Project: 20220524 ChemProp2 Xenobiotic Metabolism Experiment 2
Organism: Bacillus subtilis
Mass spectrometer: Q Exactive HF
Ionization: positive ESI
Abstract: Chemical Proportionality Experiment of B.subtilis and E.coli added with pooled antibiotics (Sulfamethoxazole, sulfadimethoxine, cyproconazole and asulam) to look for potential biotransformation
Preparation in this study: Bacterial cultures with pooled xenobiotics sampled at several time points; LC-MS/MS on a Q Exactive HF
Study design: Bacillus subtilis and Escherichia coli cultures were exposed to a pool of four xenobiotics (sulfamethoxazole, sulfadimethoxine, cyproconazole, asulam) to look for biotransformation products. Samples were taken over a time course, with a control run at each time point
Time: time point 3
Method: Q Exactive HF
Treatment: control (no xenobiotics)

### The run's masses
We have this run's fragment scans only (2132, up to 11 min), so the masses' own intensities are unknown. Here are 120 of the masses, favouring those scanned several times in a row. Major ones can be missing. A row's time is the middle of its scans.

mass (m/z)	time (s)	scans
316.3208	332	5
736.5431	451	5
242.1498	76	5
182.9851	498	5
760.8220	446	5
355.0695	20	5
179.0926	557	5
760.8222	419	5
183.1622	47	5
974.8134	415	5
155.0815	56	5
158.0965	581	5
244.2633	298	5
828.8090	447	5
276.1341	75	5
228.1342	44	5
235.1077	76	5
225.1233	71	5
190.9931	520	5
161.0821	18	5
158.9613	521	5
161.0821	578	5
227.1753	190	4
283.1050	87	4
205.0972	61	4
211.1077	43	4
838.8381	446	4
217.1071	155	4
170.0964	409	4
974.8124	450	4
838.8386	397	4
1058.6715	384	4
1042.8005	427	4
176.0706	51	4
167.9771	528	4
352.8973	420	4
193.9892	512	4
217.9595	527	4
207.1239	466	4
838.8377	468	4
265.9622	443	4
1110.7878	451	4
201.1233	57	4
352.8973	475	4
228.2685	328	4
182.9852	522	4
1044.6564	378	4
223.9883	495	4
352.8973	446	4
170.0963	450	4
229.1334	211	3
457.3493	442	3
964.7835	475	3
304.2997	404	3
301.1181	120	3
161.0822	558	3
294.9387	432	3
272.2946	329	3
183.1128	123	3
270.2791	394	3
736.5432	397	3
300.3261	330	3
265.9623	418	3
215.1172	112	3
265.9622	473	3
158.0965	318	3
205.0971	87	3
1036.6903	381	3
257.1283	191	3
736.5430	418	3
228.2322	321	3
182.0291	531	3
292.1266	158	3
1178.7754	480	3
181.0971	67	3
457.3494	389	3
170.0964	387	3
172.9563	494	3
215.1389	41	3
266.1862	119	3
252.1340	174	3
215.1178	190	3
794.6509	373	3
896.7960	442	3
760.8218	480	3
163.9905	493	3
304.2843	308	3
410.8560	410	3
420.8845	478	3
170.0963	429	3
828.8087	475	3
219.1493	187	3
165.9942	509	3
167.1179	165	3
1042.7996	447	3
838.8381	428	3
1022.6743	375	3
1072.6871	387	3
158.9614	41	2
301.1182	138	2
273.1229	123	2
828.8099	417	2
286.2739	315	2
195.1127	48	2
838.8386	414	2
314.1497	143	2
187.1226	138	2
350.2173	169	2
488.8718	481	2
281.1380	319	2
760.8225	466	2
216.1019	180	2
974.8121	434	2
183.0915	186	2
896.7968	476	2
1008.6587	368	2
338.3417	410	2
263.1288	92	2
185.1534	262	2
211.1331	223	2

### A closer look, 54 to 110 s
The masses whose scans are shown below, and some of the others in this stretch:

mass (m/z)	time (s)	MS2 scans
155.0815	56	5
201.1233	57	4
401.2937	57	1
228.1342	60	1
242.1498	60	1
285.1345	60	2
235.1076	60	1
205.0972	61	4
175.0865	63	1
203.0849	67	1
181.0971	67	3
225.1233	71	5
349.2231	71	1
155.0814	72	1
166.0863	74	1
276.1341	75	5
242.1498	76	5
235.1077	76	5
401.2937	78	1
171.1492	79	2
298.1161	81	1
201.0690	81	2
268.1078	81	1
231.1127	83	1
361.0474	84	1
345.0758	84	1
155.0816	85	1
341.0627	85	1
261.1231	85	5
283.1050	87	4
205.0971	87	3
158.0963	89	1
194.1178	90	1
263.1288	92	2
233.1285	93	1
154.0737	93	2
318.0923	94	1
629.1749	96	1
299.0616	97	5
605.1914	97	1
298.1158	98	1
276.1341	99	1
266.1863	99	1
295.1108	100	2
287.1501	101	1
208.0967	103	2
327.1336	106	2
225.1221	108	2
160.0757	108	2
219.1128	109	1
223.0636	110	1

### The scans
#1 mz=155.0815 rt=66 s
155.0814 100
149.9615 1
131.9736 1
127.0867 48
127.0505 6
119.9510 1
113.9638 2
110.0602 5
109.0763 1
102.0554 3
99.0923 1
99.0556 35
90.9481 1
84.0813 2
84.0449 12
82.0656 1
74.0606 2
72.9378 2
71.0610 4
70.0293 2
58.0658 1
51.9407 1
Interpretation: Composition C7H11N2O2+; not identified further.
Assigned peaks:
- 155.0814 precursor
- 127.0867 C6H11N2O+
- 127.0505 C5H7N2O2+
- 110.0602 C6H8NO+
- 102.0554 C4H8NO2+
- 99.0556 C4H7N2O+
- 84.0813 C5H10N+
- 84.0449 C4H6NO+
- 74.0606 C3H8NO+
- 71.0610 C3H7N2+

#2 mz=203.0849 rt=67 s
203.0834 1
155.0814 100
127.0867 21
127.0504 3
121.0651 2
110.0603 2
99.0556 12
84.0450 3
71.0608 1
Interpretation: Composition C8H15N2O2S+; not identified further.
Assigned peaks:
- 203.0834 precursor
- 155.0814 C7H11N2O2+
- 127.0867 C6H11N2O+
- 99.0556 C4H7N2O+

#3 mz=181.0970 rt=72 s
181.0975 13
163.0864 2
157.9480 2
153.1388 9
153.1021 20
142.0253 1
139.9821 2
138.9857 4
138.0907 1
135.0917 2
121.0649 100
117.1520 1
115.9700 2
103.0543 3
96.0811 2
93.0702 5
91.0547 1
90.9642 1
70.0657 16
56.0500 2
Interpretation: Composition C9H13N2O2+; not identified further.
Assigned peaks:
- 181.0975 precursor
- 153.1021 C8H13N2O+
- 121.0649 C8H9O+
- 93.0702 C7H9+
- 70.0657 C4H8N+

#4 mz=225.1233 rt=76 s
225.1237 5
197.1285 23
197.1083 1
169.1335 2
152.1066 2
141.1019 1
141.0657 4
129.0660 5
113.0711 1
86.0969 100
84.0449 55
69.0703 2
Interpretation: Composition C11H17N2O3+; not identified further. Likely class: Carboxylic acids and derivatives.
Assigned peaks:
- 225.1237 precursor
- 197.1285 C10H17N2O2+
- 141.0657 C6H9N2O2+
- 129.0660 C5H9N2O2+
- 86.0969 C5H12N+
- 84.0449 C4H6NO+

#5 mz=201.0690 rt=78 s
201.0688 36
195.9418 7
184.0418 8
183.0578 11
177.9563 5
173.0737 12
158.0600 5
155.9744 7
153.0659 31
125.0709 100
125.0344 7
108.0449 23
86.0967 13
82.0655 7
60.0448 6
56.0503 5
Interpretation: Composition C8H13N2O2S+; not identified further.
Assigned peaks:
- 201.0688 precursor
- 184.0418 C8H10NO2S+
- 183.0578 C8H11N2OS+
- 173.0737 C7H13N2OS+
- 153.0659 C7H9N2O2+
- 125.0709 C6H9N2O+
- 125.0344 C5H5N2O2+
- 108.0449 C6H6NO+
- 86.0967 C5H12N+
- 82.0655 C5H8N+
- 60.0448 C2H6NO+
- 56.0503 C3H6N+

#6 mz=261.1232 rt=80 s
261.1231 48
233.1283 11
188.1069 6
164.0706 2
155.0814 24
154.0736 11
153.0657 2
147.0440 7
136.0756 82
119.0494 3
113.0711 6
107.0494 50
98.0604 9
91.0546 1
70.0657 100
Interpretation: Neutral formula C14H16N2O3 ([M+H]+); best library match cyclo(tyrosyl-prolyl), SMILES O=C1C(Cc2ccc(O)cc2)N=C(O)C2CCCN12.
Assigned peaks:
- 261.1231 precursor
- 233.1283 C13H17N2O2+
- 188.1069 C12H14NO+
- 155.0814 C7H11N2O2+ (*C1N=C(O)C2CCCN2C1=O)
- 154.0736 C7H10N2O2+•
- 147.0440 C9H7O2+
- 136.0756 C8H10NO+ tyrosine immonium
- 119.0494 C8H7O+
- 113.0711 C5H9N2O+
- 107.0494 C7H7O+ hydroxybenzyl
- 98.0604 C5H8NO+
- 70.0657 C4H8N+ pyrrolinium (proline/pyrrolidine immonium)

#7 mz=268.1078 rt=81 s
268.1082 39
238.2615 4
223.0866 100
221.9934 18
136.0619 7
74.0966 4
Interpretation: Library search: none. Candidate ion formulas, none certain: C15H14N3O2+ 0.41. Neutral losses: CH3NO to 223.0866. By mass alone: 136.0619 C5H6N5+.

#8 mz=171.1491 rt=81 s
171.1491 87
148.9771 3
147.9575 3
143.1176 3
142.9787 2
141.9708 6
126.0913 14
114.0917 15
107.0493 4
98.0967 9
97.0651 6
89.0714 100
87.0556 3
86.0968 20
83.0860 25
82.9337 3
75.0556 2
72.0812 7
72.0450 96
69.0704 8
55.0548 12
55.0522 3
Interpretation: Ion C9H19N2O+, likely [M+H]+ of C9H18N2O; structure open.
Assigned peaks:
- 171.1491 precursor
- 126.0913 C7H12NO+
- 114.0917 C6H12NO+
- 98.0967 C6H12N+
- 97.0651 C6H9O+
- 89.0714 C3H9N2O+
- 86.0968 C5H12N+
- 83.0860 C6H11+
- 72.0812 C4H10N+
- 72.0450 C3H6NO+
- 69.0704 C5H9+
- 55.0548 C4H7+
Candidates for C9H18N2O [M+H]+, with the chance of each:
- 37% 3-Cyclohexyl-1,1-dimethylurea, CN(C)C(=O)NC1CCCCC1
- 63% none of these

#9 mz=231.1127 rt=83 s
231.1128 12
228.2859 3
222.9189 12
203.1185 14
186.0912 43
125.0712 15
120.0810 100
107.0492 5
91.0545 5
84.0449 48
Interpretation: Composition C13H15N2O2+; not identified further.
Assigned peaks:
- 231.1128 precursor
- 203.1185 C12H15N2O+
- 186.0912 C12H12NO+
- 125.0712 C6H9N2O+
- 120.0810 C8H10N+
- 107.0492 C7H7O+
- 91.0545 C7H7+
- 84.0449 C4H6NO+

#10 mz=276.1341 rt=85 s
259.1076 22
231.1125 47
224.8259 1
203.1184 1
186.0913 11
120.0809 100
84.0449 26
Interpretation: Composition C14H18N3O3+; not identified further. Likely class: Carboxylic acids and derivatives.
Assigned peaks:
- 259.1076 C14H15N2O3+
- 231.1125 C13H15N2O2+
- 186.0913 C12H12NO+
- 120.0809 C8H10N+
- 84.0449 C4H6NO+

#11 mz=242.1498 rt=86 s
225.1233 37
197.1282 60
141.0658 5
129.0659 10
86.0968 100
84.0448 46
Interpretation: Tentatively CC(C)CC1NC(=O)C(CCC(N)=O)NC1=O or a related isomer (C11H19N3O3, [M+H]+). Likely class: Carboxylic acids and derivatives.
Assigned peaks:
- 225.1233 C11H17N2O3+
- 197.1282 C10H17N2O2+
- 141.0658 C6H9N2O2+
- 129.0659 C5H9N2O2+
- 86.0968 C5H12N+
- 84.0448 C4H6NO+

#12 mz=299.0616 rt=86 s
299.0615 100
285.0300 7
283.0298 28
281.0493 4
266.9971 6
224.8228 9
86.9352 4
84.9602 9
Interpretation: Likely metal adduct ion. This scan alone may not settle the call.

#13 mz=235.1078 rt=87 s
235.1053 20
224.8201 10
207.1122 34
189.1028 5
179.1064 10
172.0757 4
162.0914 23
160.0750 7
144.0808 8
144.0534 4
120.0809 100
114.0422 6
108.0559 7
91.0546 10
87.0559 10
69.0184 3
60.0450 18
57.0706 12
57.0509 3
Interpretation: Tentatively CYCLO(-PHE-SER), O=C1NC(Cc2ccccc2)C(=O)NC1CO or a related isomer (C12H14N2O3, [M+H]+). Likely class: Carboxylic acids and derivatives.
Assigned peaks:
- 235.1053 precursor
- 207.1122 C11H15N2O2+
- 189.1028 C11H13N2O+
- 179.1064 C11H15O2+
- 162.0914 C10H12NO+
- 160.0750 C10H10NO+
- 144.0808 C10H10N+
- 120.0809 C8H10N+
- 91.0546 C7H7+
- 87.0559 C3H7N2O+
- 60.0450 C2H6NO+
- 57.0706 C4H9+

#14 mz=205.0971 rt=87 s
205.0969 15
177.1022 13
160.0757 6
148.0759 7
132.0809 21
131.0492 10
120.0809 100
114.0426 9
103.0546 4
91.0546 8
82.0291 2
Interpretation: Tentatively O=C1CNC(=O)C(Cc2ccccc2)N1 or a related isomer (C11H12N2O2, [M+H]+). Likely class: Carboxylic acids and derivatives.
Assigned peaks:
- 205.0969 precursor
- 177.1022 C10H13N2O+
- 160.0757 C10H10NO+
- 148.0759 C9H10NO+
- 132.0809 C9H10N+
- 131.0492 C9H7O+
- 120.0809 C8H10N+
- 91.0546 C7H7+

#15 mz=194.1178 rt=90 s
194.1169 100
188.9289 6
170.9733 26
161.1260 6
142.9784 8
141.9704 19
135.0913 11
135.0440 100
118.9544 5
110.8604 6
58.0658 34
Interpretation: Ion C11H16NO2+, likely [M+H]+ of C11H15NO2; structure open. This scan alone may not settle the call.
Assigned peaks:
- 194.1169 precursor
- 135.0440 C8H7O2+
- 58.0658 C3H8N+

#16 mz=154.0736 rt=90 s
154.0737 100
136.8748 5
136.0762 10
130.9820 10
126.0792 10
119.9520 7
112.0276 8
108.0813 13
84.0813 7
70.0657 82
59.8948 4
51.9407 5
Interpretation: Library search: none. No confident formula. Neutral losses: CO to 126.0792. By mass alone: 108.0813 C7H10N+, 84.0813 C5H10N+.

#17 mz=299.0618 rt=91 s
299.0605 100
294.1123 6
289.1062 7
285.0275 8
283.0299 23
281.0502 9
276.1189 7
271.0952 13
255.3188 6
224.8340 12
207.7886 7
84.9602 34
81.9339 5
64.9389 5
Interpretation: Likely metal adduct ion. This scan alone may not settle the call.

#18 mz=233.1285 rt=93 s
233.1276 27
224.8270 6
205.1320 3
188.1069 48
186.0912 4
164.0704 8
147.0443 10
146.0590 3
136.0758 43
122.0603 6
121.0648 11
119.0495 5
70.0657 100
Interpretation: Composition C13H17N2O2+; not identified further.
Assigned peaks:
- 233.1276 precursor
- 188.1069 C12H14NO+
- 164.0704 C9H10NO2+
- 147.0443 C9H7O2+
- 136.0758 C8H10NO+
- 122.0603 C7H8NO+
- 121.0648 C8H9O+
- 119.0495 C8H7O+
- 70.0657 C4H8N+

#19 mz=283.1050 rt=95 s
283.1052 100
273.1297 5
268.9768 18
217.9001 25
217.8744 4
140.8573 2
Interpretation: Composition C14H16N2NaO3+; not identified further. Another ion of the same compound would help confirm this.

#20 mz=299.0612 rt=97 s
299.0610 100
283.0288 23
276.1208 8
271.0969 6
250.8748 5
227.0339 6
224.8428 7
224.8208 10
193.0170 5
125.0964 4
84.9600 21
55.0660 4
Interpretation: Likely metal adduct ion. This scan alone may not settle the call.

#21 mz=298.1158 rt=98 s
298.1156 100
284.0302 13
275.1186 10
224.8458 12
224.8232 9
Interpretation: Composition C14H17N3NaO3+; not identified further. Another ion of the same compound would help confirm this.

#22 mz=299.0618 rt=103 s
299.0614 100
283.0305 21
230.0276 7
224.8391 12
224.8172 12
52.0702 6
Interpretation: Likely metal adduct ion. This scan alone may not settle the call.

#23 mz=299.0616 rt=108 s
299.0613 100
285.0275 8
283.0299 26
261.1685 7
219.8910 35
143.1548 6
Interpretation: Likely metal adduct ion. This scan alone may not settle the call.

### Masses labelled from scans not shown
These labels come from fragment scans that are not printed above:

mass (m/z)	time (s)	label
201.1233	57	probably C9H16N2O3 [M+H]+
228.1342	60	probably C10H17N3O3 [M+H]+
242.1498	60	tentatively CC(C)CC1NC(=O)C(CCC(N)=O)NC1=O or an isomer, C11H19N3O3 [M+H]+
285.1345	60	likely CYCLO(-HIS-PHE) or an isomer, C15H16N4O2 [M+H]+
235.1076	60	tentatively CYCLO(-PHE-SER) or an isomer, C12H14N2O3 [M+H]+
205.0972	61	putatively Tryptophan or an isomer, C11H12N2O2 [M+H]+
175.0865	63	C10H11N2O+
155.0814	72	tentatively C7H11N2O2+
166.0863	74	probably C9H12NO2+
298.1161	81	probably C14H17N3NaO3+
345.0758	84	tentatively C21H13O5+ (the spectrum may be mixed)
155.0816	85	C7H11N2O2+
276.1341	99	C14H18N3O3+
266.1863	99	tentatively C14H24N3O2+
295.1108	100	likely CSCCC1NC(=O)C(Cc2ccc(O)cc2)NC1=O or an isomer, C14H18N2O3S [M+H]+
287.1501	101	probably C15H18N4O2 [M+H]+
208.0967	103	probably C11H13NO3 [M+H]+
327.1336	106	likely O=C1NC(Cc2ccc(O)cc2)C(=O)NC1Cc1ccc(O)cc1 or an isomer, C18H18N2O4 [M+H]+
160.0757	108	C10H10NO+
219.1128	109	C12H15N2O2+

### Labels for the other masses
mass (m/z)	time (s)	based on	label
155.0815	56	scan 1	C7H11N2O2+
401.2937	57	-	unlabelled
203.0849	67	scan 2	C8H15N2O2S+
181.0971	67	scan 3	C9H13N2O2+
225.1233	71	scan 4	C11H17N2O3+
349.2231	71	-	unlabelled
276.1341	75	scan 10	C14H18N3O3+
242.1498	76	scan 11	tentatively CC(C)CC1NC(=O)C(CCC(N)=O)NC1=O or an isomer, C11H19N3O3 [M+H]+
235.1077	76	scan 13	tentatively CYCLO(-PHE-SER) or an isomer, C12H14N2O3 [M+H]+
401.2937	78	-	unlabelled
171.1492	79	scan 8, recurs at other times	probably C9H18N2O [M+H]+ (perhaps background, or a peak's tail)
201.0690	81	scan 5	C8H13N2O2S+
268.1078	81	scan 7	unlabelled
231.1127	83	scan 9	C13H15N2O2+
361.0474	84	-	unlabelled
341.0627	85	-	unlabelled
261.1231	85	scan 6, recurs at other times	putatively cyclo(tyrosyl-prolyl), C14H16N2O3 [M+H]+ (perhaps background, or a peak's tail)
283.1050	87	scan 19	probably C14H16N2NaO3+
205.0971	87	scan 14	tentatively O=C1CNC(=O)C(Cc2ccccc2)N1 or an isomer, C11H12N2O2 [M+H]+
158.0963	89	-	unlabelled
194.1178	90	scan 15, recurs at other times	probably C11H15NO2 [M+H]+ (perhaps background, or a peak's tail)
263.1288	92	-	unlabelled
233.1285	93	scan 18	C13H17N2O2+
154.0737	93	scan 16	unlabelled
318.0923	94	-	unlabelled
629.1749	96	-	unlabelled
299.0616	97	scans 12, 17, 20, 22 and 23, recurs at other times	probably a metal adduct ion (perhaps background, or a peak's tail)
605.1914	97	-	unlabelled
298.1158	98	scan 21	probably C14H17N3NaO3+
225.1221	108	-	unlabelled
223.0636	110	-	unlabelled